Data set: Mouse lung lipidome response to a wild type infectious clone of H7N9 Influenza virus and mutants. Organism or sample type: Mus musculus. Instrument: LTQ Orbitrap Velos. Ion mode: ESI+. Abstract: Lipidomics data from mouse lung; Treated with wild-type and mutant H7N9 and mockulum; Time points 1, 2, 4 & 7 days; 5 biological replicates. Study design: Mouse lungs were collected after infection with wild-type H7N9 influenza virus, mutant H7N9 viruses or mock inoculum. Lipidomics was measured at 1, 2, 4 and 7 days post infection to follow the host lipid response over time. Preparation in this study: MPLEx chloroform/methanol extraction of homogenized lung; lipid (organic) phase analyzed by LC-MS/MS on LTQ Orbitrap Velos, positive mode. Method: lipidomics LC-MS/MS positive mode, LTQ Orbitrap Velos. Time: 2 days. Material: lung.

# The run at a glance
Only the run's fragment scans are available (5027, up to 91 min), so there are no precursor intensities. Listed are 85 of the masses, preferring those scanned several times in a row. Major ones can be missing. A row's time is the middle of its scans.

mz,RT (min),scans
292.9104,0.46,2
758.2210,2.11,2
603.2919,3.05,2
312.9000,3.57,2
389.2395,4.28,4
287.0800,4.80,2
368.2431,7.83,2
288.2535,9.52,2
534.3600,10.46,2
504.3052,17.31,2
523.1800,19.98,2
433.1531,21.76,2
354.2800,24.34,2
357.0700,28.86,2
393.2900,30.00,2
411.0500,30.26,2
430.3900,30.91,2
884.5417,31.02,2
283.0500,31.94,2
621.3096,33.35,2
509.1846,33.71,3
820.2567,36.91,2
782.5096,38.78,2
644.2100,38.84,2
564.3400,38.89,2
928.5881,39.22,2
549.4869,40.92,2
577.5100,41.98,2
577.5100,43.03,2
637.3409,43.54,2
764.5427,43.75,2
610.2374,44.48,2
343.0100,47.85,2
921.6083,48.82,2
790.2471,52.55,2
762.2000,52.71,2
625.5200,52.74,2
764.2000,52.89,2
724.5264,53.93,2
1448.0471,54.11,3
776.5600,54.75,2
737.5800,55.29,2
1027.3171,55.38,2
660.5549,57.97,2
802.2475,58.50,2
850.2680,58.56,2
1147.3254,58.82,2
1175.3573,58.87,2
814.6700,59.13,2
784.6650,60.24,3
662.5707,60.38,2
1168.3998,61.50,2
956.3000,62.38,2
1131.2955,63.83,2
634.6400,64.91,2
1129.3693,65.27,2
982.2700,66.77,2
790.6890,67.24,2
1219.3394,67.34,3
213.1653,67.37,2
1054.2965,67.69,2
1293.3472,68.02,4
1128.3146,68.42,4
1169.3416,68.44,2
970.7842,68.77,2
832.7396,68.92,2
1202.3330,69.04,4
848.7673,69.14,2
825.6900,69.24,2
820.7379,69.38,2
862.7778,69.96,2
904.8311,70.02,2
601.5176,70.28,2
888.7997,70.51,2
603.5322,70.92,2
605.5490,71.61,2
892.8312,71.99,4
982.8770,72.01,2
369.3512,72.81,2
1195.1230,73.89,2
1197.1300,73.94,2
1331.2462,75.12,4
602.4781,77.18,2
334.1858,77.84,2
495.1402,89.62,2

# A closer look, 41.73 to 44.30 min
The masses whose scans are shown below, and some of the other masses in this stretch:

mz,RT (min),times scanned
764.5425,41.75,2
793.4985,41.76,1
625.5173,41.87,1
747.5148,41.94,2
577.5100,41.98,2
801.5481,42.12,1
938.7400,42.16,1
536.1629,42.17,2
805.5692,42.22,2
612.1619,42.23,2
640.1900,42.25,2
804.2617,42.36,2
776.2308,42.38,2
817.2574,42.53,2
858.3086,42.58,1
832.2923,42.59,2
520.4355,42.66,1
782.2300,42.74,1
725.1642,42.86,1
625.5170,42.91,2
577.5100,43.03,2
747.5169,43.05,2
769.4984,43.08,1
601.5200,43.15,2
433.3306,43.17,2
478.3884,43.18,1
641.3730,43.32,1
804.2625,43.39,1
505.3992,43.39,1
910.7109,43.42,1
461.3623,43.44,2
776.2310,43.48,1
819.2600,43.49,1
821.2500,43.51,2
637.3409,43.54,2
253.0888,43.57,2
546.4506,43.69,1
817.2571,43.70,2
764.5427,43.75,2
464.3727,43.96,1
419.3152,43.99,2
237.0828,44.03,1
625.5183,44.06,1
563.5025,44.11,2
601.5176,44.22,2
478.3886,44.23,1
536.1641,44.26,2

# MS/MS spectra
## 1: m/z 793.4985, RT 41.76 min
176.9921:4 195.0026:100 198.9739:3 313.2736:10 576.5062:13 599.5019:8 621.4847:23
C42H75NaO10P+; most likely C42H75O10P as [M+Na]+. No structure assigned.
Peak assignments:
176.9921 C3H7NaO5P+
195.0026 C3H9NaO6P+
313.2736 C19H37O3+

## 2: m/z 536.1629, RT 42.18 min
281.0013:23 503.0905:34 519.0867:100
Reads as siloxane background ion. This scan alone may not settle the call.

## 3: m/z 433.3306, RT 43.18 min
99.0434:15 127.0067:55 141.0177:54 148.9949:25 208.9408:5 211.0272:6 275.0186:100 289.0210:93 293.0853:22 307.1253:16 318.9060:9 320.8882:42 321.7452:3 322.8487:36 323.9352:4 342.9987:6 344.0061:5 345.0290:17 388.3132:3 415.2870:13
Tentative composition C27H45O4+. Some main peaks are unassigned, so the spectrum may be mixed.

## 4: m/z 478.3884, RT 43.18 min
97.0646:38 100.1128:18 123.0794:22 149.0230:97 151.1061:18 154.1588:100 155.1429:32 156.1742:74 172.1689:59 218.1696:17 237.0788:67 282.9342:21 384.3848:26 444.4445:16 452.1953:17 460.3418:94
Tentative composition C29H52NO4+. This scan alone may not settle the call.
Peak assignments:
97.0646 C6H9O+
100.1128 C6H14N+
149.0230 C8H5O3+
154.1588 C10H20N+
155.1429 C10H19O+
156.1742 C10H22N+
172.1689 C10H22NO+

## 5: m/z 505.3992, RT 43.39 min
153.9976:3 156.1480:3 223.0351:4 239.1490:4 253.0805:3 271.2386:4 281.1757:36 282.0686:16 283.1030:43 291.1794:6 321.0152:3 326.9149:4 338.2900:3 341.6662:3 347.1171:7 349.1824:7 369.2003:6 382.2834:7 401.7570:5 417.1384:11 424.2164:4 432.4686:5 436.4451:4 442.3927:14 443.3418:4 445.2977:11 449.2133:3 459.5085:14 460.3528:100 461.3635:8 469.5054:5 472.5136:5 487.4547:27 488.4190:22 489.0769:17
Tentative composition C30H53N2O4+.

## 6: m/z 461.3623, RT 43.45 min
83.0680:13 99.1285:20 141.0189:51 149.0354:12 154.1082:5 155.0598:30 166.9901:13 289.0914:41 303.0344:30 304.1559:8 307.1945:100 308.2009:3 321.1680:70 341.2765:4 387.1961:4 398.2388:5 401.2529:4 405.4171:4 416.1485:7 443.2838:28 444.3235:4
The ion is C29H49O4+. This scan alone may not settle the call. Some main peaks are unassigned, so the spectrum may be mixed.

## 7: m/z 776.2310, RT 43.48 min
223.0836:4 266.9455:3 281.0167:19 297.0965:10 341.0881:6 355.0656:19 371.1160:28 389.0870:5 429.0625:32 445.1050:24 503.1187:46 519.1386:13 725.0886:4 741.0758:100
Reads as siloxane background ion. This scan alone may not settle the call.

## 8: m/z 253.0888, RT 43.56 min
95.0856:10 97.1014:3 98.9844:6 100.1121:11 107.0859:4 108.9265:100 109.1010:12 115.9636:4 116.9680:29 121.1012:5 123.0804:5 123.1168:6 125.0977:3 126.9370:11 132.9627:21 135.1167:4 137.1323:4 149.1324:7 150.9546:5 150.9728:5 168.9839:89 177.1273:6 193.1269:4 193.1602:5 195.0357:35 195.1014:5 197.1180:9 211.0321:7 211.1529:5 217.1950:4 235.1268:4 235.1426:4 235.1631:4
Low-mass fragments fit 149.1324 C11H17+, 123.1168 C9H15+, 123.0804 C8H11O+, 121.1012 C9H13+, 109.1010 C8H13+, 95.0856 C7H11+.

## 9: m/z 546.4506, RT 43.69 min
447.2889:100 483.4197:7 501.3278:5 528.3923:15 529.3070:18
Tentative composition C34H60NO4+. This scan alone may not settle the call. Some main peaks are unassigned, so the spectrum may be mixed.

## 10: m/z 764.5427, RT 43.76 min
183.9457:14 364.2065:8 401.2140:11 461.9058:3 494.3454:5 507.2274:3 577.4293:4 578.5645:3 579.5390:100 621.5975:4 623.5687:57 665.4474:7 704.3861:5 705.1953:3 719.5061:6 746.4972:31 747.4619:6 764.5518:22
Level 3: PS 34:0 | C40H78NO10P | [M+H]+.

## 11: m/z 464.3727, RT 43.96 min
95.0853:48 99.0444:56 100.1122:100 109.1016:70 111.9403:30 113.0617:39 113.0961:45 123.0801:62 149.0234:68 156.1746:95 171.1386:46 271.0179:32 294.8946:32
Tentative composition C28H50NO4+.
Peak assignments:
95.0853 C7H11+
99.0444 C5H7O2+
100.1122 C6H14N+
109.1016 C8H13+
113.0961 C7H13O+
123.0801 C8H11O+
149.0234 C8H5O3+
156.1746 C10H22N+
171.1386 C10H19O2+

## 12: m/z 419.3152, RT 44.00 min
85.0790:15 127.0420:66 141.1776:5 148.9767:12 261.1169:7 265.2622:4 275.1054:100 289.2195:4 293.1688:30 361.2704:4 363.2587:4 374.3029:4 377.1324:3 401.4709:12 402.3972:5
The ion is C26H43O4+. This scan alone may not settle the call. Some main peaks are unassigned, so the spectrum may be mixed.

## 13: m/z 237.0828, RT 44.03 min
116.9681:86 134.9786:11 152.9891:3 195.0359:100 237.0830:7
Reads as inorganic or metal-containing ion.

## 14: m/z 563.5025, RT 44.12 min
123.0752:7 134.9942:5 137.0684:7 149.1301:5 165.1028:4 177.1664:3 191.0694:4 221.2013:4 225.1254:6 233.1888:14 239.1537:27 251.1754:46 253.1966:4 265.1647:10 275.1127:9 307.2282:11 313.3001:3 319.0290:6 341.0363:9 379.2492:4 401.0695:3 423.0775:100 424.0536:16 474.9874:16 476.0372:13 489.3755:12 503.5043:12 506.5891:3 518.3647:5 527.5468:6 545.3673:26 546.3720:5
The ion is C36H67O4+. This scan alone may not settle the call.

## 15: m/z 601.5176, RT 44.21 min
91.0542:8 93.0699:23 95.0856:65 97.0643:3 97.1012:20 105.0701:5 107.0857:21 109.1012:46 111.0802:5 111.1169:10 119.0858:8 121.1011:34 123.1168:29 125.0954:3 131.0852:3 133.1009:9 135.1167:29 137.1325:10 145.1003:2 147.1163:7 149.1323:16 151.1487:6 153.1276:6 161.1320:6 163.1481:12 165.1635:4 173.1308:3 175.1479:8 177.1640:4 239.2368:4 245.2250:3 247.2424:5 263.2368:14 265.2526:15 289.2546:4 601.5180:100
C39H69O4+; most likely C39H70O5 as [M+H-H2O]+. No structure assigned.
Peak assignments:
91.0542 C7H7+
93.0699 C7H9+
95.0856 C7H11+
97.0643 C6H9O+
97.1012 C7H13+
105.0701 C8H9+
107.0857 C8H11+
109.1012 C8H13+
111.0802 C7H11O+
111.1169 C8H15+
119.0858 C9H11+
121.1011 C9H13+
123.1168 C9H15+
125.0954 C8H13O+
133.1009 C10H13+
135.1167 C10H15+
137.1325 C10H17+
147.1163 C11H15+
149.1323 C11H17+
151.1487 C11H19+
153.1276 C10H17O+
161.1320 C12H17+
163.1481 C12H19+
165.1635 C12H21+
175.1479 C13H19+
177.1640 C13H21+
239.2368 C16H31O+
247.2424 C18H31+
263.2368 C18H31O+
265.2526 C18H33O+
601.5180 precursor

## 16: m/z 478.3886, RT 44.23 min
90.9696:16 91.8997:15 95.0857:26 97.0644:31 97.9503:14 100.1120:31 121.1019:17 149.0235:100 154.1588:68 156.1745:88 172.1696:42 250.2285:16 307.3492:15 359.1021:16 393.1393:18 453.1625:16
Tentative composition C29H52NO4+.
Peak assignments:
95.0857 C7H11+
97.0644 C6H9O+
100.1120 C6H14N+
121.1019 C9H13+
149.0235 C8H5O3+
154.1588 C10H20N+
156.1745 C10H22N+
172.1696 C10H22NO+

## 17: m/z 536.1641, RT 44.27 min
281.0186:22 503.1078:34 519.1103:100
Reads as siloxane background ion. This scan alone may not settle the call.

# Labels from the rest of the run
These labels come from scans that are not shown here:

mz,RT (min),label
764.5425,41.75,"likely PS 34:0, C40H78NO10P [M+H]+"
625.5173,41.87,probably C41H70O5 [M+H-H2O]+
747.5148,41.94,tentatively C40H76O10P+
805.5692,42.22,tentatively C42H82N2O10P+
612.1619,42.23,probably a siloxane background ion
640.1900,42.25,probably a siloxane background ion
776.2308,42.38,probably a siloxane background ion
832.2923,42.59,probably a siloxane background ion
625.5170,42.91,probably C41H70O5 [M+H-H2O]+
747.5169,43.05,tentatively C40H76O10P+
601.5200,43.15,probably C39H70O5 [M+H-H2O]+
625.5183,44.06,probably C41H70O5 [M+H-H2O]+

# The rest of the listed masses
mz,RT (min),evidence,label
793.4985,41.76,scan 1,probably C42H75O10P [M+Na]+
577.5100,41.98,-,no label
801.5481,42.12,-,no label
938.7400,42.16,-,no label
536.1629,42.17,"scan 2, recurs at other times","probably a siloxane background ion (perhaps background, or a peak's tail)"
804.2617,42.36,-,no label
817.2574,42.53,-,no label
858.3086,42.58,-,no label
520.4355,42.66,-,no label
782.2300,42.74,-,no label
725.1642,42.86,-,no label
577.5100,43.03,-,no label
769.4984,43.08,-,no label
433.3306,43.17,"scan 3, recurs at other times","tentatively C27H45O4+ (the spectrum may be mixed) (perhaps background, or a peak's tail)"
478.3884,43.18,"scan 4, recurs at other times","tentatively C29H52NO4+ (perhaps background, or a peak's tail)"
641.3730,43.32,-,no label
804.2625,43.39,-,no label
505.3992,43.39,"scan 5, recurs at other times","tentatively C30H53N2O4+ (perhaps background, or a peak's tail)"
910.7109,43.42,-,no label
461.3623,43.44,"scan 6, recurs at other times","probably C29H49O4+ (the spectrum may be mixed) (perhaps background, or a peak's tail)"
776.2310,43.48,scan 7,probably a siloxane background ion
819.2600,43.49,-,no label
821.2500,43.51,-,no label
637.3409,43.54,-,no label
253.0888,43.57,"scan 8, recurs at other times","no label (perhaps background, or a peak's tail)"
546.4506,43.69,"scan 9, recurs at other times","tentatively C34H60NO4+ (the spectrum may be mixed) (perhaps background, or a peak's tail)"
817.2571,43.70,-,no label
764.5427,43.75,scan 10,"PS 34:0, C40H78NO10P [M+H]+"
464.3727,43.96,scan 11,tentatively C28H50NO4+
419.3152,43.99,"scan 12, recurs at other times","probably C26H43O4+ (the spectrum may be mixed) (perhaps background, or a peak's tail)"
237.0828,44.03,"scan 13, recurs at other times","probably an inorganic or metal-containing ion (perhaps background, or a peak's tail)"
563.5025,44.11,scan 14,probably C36H67O4+
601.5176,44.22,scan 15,probably C39H70O5 [M+H-H2O]+
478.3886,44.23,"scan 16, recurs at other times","tentatively C29H52NO4+ (perhaps background, or a peak's tail)"
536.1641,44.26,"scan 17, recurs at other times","probably a siloxane background ion (perhaps background, or a peak's tail)"